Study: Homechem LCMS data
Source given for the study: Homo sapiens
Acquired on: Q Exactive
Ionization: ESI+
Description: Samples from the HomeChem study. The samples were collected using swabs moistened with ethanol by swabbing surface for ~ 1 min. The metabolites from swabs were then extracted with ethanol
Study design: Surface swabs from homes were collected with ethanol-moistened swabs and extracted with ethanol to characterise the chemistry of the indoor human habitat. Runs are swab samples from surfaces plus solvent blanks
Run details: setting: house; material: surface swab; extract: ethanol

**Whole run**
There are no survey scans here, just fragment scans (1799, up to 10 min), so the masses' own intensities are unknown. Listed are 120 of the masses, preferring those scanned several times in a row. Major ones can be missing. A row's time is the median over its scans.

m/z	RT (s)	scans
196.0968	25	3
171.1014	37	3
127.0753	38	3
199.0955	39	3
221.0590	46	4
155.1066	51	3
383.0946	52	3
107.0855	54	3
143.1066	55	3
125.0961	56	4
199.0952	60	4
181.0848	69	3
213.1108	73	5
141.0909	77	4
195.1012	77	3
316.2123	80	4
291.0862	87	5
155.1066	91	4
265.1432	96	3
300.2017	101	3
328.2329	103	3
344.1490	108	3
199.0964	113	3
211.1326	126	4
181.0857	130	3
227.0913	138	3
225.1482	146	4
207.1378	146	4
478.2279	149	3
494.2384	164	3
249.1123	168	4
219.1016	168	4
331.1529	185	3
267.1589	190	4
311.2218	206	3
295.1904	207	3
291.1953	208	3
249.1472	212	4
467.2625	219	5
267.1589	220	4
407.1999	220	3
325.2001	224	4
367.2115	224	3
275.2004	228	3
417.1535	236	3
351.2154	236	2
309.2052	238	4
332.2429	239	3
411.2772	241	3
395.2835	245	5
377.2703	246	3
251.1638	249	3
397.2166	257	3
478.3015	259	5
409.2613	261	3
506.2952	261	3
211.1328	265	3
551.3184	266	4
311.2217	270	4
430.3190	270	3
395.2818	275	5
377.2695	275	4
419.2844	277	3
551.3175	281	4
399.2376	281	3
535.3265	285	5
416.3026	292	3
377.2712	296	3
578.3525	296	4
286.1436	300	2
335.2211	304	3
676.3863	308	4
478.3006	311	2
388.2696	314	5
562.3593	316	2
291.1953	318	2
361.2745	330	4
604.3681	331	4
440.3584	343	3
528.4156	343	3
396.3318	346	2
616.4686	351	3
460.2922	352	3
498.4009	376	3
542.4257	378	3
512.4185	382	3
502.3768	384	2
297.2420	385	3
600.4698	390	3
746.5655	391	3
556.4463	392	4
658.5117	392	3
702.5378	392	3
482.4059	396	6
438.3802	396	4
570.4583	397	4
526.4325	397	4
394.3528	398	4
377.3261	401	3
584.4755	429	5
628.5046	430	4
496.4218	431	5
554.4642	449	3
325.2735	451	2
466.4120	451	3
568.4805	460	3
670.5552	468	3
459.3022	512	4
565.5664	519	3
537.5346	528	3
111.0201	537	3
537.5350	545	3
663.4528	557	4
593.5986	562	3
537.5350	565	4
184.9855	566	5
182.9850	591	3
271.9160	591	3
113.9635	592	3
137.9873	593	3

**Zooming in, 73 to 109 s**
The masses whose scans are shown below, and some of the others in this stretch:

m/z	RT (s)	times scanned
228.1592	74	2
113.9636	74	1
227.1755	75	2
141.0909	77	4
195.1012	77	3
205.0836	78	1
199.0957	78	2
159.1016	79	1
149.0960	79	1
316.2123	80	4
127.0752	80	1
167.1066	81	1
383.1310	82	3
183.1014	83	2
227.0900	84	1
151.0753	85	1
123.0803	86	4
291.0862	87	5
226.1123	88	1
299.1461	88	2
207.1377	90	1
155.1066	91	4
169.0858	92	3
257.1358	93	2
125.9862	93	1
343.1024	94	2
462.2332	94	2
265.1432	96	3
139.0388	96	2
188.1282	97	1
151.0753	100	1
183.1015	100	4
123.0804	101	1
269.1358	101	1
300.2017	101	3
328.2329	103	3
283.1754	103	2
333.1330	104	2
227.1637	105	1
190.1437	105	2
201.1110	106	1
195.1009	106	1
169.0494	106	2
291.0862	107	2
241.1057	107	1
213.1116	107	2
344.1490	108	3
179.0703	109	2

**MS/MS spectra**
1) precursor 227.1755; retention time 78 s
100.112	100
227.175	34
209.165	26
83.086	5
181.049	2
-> Composition C12H23N2O2+; not identified further.
Fragment ions:
m/z 227.175 precursor
m/z 209.165 C12H21N2O+
m/z 100.112 C6H14N+
m/z 83.086 C6H11+

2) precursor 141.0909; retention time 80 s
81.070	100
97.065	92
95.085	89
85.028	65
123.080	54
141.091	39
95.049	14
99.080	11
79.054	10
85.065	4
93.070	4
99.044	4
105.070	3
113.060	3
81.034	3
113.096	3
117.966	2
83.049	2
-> Composition C8H13O2+; not identified further.
Fragment ions:
m/z 141.091 precursor
m/z 123.080 C8H11O+
m/z 99.080 C6H11O+
m/z 97.065 C6H9O+
m/z 95.085 C7H11+
m/z 95.049 C6H7O+
m/z 93.070 C7H9+
m/z 85.065 C5H9O+
m/z 85.028 C4H5O2+
m/z 81.070 C6H9+
m/z 79.054 C6H7+

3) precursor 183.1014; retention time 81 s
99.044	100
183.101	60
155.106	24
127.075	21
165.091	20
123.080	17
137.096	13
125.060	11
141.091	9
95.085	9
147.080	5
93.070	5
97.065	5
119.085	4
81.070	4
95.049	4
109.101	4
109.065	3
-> Composition C10H15O3+; not identified further.
Fragment ions:
m/z 183.101 precursor
m/z 165.091 C10H13O2+
m/z 155.106 C9H15O2+
m/z 147.080 C10H11O+
m/z 141.091 C8H13O2+
m/z 137.096 C9H13O+
m/z 127.075 C7H11O2+
m/z 125.060 C7H9O2+
m/z 123.080 C8H11O+
m/z 119.085 C9H11+
m/z 99.044 C5H7O2+
m/z 97.065 C6H9O+
m/z 95.085 C7H11+
m/z 93.070 C7H9+
m/z 81.070 C6H9+

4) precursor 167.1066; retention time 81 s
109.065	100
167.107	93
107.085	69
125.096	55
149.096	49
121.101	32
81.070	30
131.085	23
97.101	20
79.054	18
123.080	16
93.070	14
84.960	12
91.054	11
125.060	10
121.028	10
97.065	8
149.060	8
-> Composition C10H15O2+; not identified further.
Fragment ions:
m/z 167.107 precursor
m/z 149.096 C10H13O+
m/z 131.085 C10H11+
m/z 125.096 C8H13O+
m/z 125.060 C7H9O2+
m/z 123.080 C8H11O+
m/z 121.101 C9H13+
m/z 109.065 C7H9O+
m/z 107.085 C8H11+
m/z 97.101 C7H13+
m/z 97.065 C6H9O+
m/z 93.070 C7H9+
m/z 91.054 C7H7+
m/z 81.070 C6H9+
m/z 79.054 C6H7+

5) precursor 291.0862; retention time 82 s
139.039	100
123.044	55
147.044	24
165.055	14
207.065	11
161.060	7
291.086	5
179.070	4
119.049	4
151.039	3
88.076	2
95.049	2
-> [M+H]+ of epicatechin (C15H14O6); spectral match. Oc1cc(O)c2c(c1)OC(c1ccc(O)c(O)c1)C(O)C2 Could also be 3`,4,4`,5,7-Pentahydroxyflavan (Oc1cc(O)c2c(c1)OC(c1ccc(O)c(O)c1)CC2O).
Fragment ions:
m/z 291.086 precursor
m/z 207.065 C11H11O4+
m/z 179.070 C10H11O3+
m/z 165.055 C9H9O3+
m/z 161.060 C10H9O2+
m/z 151.039 C8H7O3+
m/z 147.044 C9H7O2+
m/z 139.039 C7H7O3+
m/z 123.044 C7H7O2+
m/z 119.049 C8H7O+
m/z 95.049 C6H7O+

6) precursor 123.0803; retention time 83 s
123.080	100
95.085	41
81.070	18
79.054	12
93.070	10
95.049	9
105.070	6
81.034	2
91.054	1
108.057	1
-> Composition C8H11O+; not identified further.
Fragment ions:
m/z 123.080 precursor
m/z 105.070 C8H9+
m/z 95.085 C7H11+
m/z 95.049 C6H7O+
m/z 93.070 C7H9+
m/z 81.070 C6H9+
m/z 81.034 C5H5O+
m/z 79.054 C6H7+

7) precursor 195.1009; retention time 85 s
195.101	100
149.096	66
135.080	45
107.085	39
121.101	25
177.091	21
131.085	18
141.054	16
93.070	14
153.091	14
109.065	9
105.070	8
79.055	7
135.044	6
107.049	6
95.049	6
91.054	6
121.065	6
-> Composition C11H15O3+; not identified further.
Fragment ions:
m/z 195.101 precursor
m/z 177.091 C11H13O2+
m/z 153.091 C9H13O2+
m/z 149.096 C10H13O+
m/z 141.054 C7H9O3+
m/z 135.044 C8H7O2+
m/z 131.085 C10H11+
m/z 121.101 C9H13+
m/z 121.065 C8H9O+
m/z 109.065 C7H9O+
m/z 107.085 C8H11+
m/z 107.049 C7H7O+
m/z 105.070 C8H9+
m/z 95.049 C6H7O+
m/z 93.070 C7H9+
m/z 91.054 C7H7+
m/z 79.055 C6H7+

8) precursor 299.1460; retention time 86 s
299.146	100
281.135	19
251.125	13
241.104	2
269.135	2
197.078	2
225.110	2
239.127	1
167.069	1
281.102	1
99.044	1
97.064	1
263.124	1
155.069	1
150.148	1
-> Likely formula C13H24O6 ([M+Na]+, ion C13H24NaO6+).
Fragment ions:
m/z 299.146 precursor
m/z 281.135 C13H22NaO5+
m/z 269.135 C12H22NaO5+
m/z 251.125 C12H20NaO4+
m/z 241.104 C10H18NaO5+
m/z 239.127 C13H19O4+
m/z 225.110 C10H18NaO4+
m/z 197.078 C8H14NaO4+
m/z 99.044 C5H7O2+

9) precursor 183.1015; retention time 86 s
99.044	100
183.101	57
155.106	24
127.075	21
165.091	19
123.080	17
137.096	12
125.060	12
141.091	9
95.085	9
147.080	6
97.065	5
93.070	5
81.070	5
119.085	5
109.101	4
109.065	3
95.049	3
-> Composition C10H15O3+; not identified further.
Fragment ions:
m/z 183.101 precursor
m/z 165.091 C10H13O2+
m/z 155.106 C9H15O2+
m/z 147.080 C10H11O+
m/z 141.091 C8H13O2+
m/z 137.096 C9H13O+
m/z 127.075 C7H11O2+
m/z 125.060 C7H9O2+
m/z 123.080 C8H11O+
m/z 119.085 C9H11+
m/z 99.044 C5H7O2+
m/z 97.065 C6H9O+
m/z 95.085 C7H11+
m/z 93.070 C7H9+
m/z 81.070 C6H9+

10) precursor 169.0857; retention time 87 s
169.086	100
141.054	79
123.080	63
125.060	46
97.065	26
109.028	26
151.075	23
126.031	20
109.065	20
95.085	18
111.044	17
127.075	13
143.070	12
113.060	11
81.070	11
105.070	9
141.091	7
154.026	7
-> Composition C9H13O3+; not identified further.
Fragment ions:
m/z 169.086 precursor
m/z 151.075 C9H11O2+
m/z 143.070 C7H11O3+
m/z 141.091 C8H13O2+
m/z 141.054 C7H9O3+
m/z 127.075 C7H11O2+
m/z 126.031 C6H6O3+•
m/z 125.060 C7H9O2+
m/z 123.080 C8H11O+
m/z 113.060 C6H9O2+
m/z 111.044 C6H7O2+
m/z 109.065 C7H9O+
m/z 109.028 C6H5O2+
m/z 105.070 C8H9+
m/z 97.065 C6H9O+
m/z 95.085 C7H11+
m/z 81.070 C6H9+

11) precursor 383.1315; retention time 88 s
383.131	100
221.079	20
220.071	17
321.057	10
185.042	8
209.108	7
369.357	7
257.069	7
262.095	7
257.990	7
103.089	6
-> Composition C16H24NaO9+; not identified further.
Fragment ions:
m/z 383.131 precursor
m/z 221.079 C10H14NaO4+
m/z 220.071 C10H13NaO4+•
m/z 185.042 C6H10NaO5+

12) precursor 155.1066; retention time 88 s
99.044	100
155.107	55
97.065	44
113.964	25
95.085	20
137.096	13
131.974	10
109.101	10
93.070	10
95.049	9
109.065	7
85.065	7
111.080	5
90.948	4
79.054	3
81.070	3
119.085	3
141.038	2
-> Composition C9H15O2+; not identified further.
Fragment ions:
m/z 155.107 precursor
m/z 137.096 C9H13O+
m/z 111.080 C7H11O+
m/z 109.101 C8H13+
m/z 109.065 C7H9O+
m/z 99.044 C5H7O2+
m/z 97.065 C6H9O+
m/z 95.085 C7H11+
m/z 95.049 C6H7O+
m/z 93.070 C7H9+
m/z 85.065 C5H9O+

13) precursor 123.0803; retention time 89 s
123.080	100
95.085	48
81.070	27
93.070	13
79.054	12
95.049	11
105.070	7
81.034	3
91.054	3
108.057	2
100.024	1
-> Composition C8H11O+; not identified further.
Fragment ions:
m/z 123.080 precursor
m/z 105.070 C8H9+
m/z 95.085 C7H11+
m/z 95.049 C6H7O+
m/z 93.070 C7H9+
m/z 91.054 C7H7+
m/z 81.070 C6H9+
m/z 81.034 C5H5O+
m/z 79.054 C6H7+

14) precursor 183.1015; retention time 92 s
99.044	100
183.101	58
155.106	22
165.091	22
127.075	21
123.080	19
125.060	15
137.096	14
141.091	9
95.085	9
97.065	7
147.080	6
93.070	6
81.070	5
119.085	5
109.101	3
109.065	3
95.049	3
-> Composition C10H15O3+; not identified further.
Fragment ions:
m/z 183.101 precursor
m/z 165.091 C10H13O2+
m/z 155.106 C9H15O2+
m/z 147.080 C10H11O+
m/z 141.091 C8H13O2+
m/z 137.096 C9H13O+
m/z 127.075 C7H11O2+
m/z 125.060 C7H9O2+
m/z 123.080 C8H11O+
m/z 119.085 C9H11+
m/z 99.044 C5H7O2+
m/z 97.065 C6H9O+
m/z 95.085 C7H11+
m/z 93.070 C7H9+
m/z 81.070 C6H9+

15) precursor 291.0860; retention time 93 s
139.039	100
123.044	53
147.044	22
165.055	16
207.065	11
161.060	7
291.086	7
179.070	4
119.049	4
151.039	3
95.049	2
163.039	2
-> [M+H]+ of epicatechin (C15H14O6); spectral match. Oc1cc(O)c2c(c1)OC(c1ccc(O)c(O)c1)C(O)C2 Alternative with the same formula: 3`,4,4`,5,7-Pentahydroxyflavan (Oc1cc(O)c2c(c1)OC(c1ccc(O)c(O)c1)CC2O).
Fragment ions:
m/z 291.086 precursor
m/z 207.065 C11H11O4+
m/z 179.070 C10H11O3+
m/z 165.055 C9H9O3+
m/z 163.039 C9H7O3+
m/z 161.060 C10H9O2+
m/z 151.039 C8H7O3+
m/z 147.044 C9H7O2+
m/z 139.039 C7H7O3+
m/z 123.044 C7H7O2+
m/z 119.049 C8H7O+
m/z 95.049 C6H7O+

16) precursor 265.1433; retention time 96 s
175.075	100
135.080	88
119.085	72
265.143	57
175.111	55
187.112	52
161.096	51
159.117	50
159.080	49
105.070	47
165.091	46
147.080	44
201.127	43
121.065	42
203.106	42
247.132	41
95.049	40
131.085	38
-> Composition C15H21O4+; not identified further.
Fragment ions:
m/z 265.143 precursor
m/z 247.132 C15H19O3+
m/z 203.106 C13H15O2+
m/z 201.127 C14H17O+
m/z 187.112 C13H15O+
m/z 175.111 C12H15O+
m/z 175.075 C11H11O2+
m/z 165.091 C10H13O2+
m/z 161.096 C11H13O+
m/z 159.117 C12H15+
m/z 159.080 C11H11O+
m/z 147.080 C10H11O+
m/z 131.085 C10H11+
m/z 121.065 C8H9O+
m/z 119.085 C9H11+
m/z 105.070 C8H9+
m/z 95.049 C6H7O+

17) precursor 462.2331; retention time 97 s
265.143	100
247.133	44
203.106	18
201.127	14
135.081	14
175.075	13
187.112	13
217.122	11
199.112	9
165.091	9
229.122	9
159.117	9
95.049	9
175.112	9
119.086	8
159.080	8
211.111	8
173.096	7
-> Likely formula C21H32O10 ([M+NH4]+, ion C21H36NO10+).
Fragment ions:
m/z 265.143 C15H21O4+
m/z 247.133 C15H19O3+
m/z 229.122 C15H17O2+
m/z 217.122 C14H17O2+
m/z 211.111 C15H15O+
m/z 203.106 C13H15O2+
m/z 201.127 C14H17O+
m/z 199.112 C14H15O+
m/z 187.112 C13H15O+
m/z 175.112 C12H15O+
m/z 175.075 C11H11O2+
m/z 173.096 C12H13O+
m/z 165.091 C10H13O2+
m/z 159.117 C12H15+
m/z 159.080 C11H11O+
m/z 119.086 C9H11+
m/z 95.049 C6H7O+
Ranked candidates for C21H32O10 [M+NH4]+:
dihydrophaseic acid 4-O-glucoside, CC(C=CC1(O)C2(C)COC1(C)CC(OC1OC(CO)C(O)C(O)C1O)C2)=CC(=O)O (27%)
CC1C2(OC3OC(CO)C(O)C(O)C3O)CC34CC(=O)OC3(CC(O)C4C)C1(C)CO2 (5%)
something else (68%)

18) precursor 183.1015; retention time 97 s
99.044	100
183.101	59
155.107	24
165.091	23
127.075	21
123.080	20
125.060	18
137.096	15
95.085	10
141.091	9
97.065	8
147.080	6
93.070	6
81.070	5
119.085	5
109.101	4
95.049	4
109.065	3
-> Composition C10H15O3+; not identified further.
Fragment ions:
m/z 183.101 precursor
m/z 165.091 C10H13O2+
m/z 155.107 C9H15O2+
m/z 147.080 C10H11O+
m/z 141.091 C8H13O2+
m/z 137.096 C9H13O+
m/z 127.075 C7H11O2+
m/z 125.060 C7H9O2+
m/z 123.080 C8H11O+
m/z 119.085 C9H11+
m/z 109.101 C8H13+
m/z 99.044 C5H7O2+
m/z 97.065 C6H9O+
m/z 95.085 C7H11+
m/z 93.070 C7H9+
m/z 81.070 C6H9+

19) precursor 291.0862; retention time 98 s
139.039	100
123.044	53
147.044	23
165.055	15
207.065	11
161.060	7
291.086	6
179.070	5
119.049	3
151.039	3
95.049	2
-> [M+H]+ of epicatechin (C15H14O6); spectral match. Oc1cc(O)c2c(c1)OC(c1ccc(O)c(O)c1)C(O)C2 Alternative with the same formula: 3`,4,4`,5,7-Pentahydroxyflavan (Oc1cc(O)c2c(c1)OC(c1ccc(O)c(O)c1)CC2O).
Fragment ions:
m/z 291.086 precursor
m/z 207.065 C11H11O4+
m/z 179.070 C10H11O3+
m/z 165.055 C9H9O3+
m/z 161.060 C10H9O2+
m/z 151.039 C8H7O3+
m/z 147.044 C9H7O2+
m/z 139.039 C7H7O3+
m/z 123.044 C7H7O2+
m/z 119.049 C8H7O+
m/z 95.049 C6H7O+

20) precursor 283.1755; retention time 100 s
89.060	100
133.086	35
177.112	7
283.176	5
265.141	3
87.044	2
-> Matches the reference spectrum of Hexaethylene glycol. Formula C12H26O7, ion [M+H]+, structure OCCOCCOCCOCCOCCOCCO. Compound class: Organooxygen compounds.
Fragment ions:
m/z 283.176 precursor
m/z 177.112 C8H17O4+ from *CCOCCOCCOCCO
m/z 133.086 C6H13O3+ from *CCOCCOCCO
m/z 89.060 C4H9O2+ from *CCOCCO
m/z 87.044 C4H7O2+

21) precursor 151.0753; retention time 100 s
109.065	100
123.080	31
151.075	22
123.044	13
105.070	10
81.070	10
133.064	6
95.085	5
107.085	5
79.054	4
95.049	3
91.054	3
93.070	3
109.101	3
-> Composition C9H11O2+; not identified further.
Fragment ions:
m/z 151.075 precursor
m/z 133.064 C9H9O+
m/z 123.080 C8H11O+
m/z 123.044 C7H7O2+
m/z 109.065 C7H9O+
m/z 107.085 C8H11+
m/z 105.070 C8H9+
m/z 95.085 C7H11+
m/z 81.070 C6H9+
m/z 79.054 C6H7+

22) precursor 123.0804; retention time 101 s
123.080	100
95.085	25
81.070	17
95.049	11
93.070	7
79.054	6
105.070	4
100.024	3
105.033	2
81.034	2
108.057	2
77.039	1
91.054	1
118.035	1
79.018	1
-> Composition C8H11O+; not identified further.
Fragment ions:
m/z 123.080 precursor
m/z 105.070 C8H9+
m/z 95.085 C7H11+
m/z 95.049 C6H7O+
m/z 93.070 C7H9+
m/z 81.070 C6H9+
m/z 81.034 C5H5O+
m/z 79.054 C6H7+

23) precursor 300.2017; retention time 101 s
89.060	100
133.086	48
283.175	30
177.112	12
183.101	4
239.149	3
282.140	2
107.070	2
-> Appears at about the same time as scan 20, and together they fit one molecule, C12H26O7, as [M+H]+ there and [M+NH4]+ here. [M+NH4]+ of C12H26O7: Hexaethylene glycol, OCCOCCOCCOCCOCCOCCO. Class: Organooxygen compounds.
Fragment ions:
m/z 283.175 C12H27O7+
m/z 133.086 C6H13O3+ from *CCOCCOCCO
m/z 89.060 C4H9O2+ from *CCOCCO
Ranked candidates for C12H26O7 [M+NH4]+:
Hexaethylene glycol, OCCOCCOCCOCCOCCOCCO (95%)
something else (5%)

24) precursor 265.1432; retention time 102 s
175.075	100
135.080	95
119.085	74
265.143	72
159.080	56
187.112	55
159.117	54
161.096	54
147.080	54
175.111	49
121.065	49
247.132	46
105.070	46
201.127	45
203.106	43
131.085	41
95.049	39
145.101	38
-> Composition C15H21O4+; not identified further.
Fragment ions:
m/z 265.143 precursor
m/z 247.132 C15H19O3+
m/z 203.106 C13H15O2+
m/z 201.127 C14H17O+
m/z 187.112 C13H15O+
m/z 175.111 C12H15O+
m/z 175.075 C11H11O2+
m/z 161.096 C11H13O+
m/z 159.117 C12H15+
m/z 159.080 C11H11O+
m/z 147.080 C10H11O+
m/z 145.101 C11H13+
m/z 131.085 C10H11+
m/z 121.065 C8H9O+
m/z 119.085 C9H11+
m/z 105.070 C8H9+
m/z 95.049 C6H7O+

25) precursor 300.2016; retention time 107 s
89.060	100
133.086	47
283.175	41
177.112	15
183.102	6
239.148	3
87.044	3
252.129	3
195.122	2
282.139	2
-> Appears at about the same time as scan 20, and the two masses fit one molecule, C12H26O7, as [M+H]+ there and [M+NH4]+ here. [M+NH4]+ of C12H26O7: Hexaethylene glycol, OCCOCCOCCOCCOCCOCCO. Class: Organooxygen compounds.
Fragment ions:
m/z 283.175 C12H27O7+
m/z 183.102 C10H15O3+
m/z 133.086 C6H13O3+ from *CCOCCOCCO
m/z 89.060 C4H9O2+ from *CCOCCO
Ranked candidates for C12H26O7 [M+NH4]+:
Hexaethylene glycol, OCCOCCOCCOCCOCCOCCO (95%)
something else (5%)

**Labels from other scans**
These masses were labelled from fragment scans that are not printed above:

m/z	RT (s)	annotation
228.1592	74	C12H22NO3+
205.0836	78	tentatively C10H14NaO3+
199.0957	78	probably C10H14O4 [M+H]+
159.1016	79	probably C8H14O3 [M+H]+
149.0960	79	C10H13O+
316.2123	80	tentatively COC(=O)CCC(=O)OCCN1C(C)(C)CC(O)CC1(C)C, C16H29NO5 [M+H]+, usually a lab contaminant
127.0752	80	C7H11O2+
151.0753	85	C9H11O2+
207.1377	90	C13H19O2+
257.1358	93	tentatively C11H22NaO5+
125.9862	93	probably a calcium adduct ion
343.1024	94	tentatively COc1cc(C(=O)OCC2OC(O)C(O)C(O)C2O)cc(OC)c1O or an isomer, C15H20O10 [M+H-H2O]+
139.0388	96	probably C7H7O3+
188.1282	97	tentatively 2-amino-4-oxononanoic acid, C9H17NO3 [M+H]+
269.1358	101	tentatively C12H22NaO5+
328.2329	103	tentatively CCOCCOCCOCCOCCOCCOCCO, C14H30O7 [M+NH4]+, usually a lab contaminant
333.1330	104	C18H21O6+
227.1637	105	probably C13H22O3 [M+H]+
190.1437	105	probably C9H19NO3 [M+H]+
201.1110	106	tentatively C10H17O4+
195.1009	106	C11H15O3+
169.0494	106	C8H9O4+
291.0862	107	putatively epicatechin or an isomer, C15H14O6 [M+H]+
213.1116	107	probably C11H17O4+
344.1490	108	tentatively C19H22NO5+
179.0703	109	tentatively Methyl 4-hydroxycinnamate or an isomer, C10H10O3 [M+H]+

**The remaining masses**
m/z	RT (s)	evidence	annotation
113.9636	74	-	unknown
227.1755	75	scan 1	C12H23N2O2+
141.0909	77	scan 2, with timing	probably [M+H-H2O]+ of the molecule that gives 159.1016 (C8H14O3)
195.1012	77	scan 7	C11H15O3+
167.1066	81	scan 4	C10H15O2+
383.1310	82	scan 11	C16H24NaO9+
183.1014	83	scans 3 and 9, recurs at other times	C10H15O3+ (perhaps background, or a peak's tail)
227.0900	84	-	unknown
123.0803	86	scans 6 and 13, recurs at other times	C8H11O+ (perhaps background, or a peak's tail)
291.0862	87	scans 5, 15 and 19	putatively epicatechin or an isomer, C15H14O6 [M+H]+
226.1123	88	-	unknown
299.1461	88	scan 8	probably C13H24O6 [M+Na]+
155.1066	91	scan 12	C9H15O2+
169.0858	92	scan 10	C9H13O3+
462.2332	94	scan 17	probably C21H32O10 [M+NH4]+
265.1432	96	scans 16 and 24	C15H21O4+
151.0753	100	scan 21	C9H11O2+
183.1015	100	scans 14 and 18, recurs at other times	C10H15O3+ (perhaps background, or a peak's tail)
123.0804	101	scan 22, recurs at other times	C8H11O+ (perhaps background, or a peak's tail)
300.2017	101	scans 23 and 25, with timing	probably [M+NH4]+ of the molecule that gives 283.1754 (putatively Hexaethylene glycol), usually a lab contaminant
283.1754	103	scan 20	putatively Hexaethylene glycol, C12H26O7 [M+H]+, usually a lab contaminant
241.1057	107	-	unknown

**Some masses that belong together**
- At 79 s, 2 masses probably come from one molecule, C8H14O3: 159.1016 [M+H]+ and 141.0909 [M+H-H2O]+.
- At 103 s, 2 masses probably come from one molecule, putatively Hexaethylene glycol (C12H26O7), usually a lab contaminant: 283.1754 [M+H]+ and 300.2017 [M+NH4]+.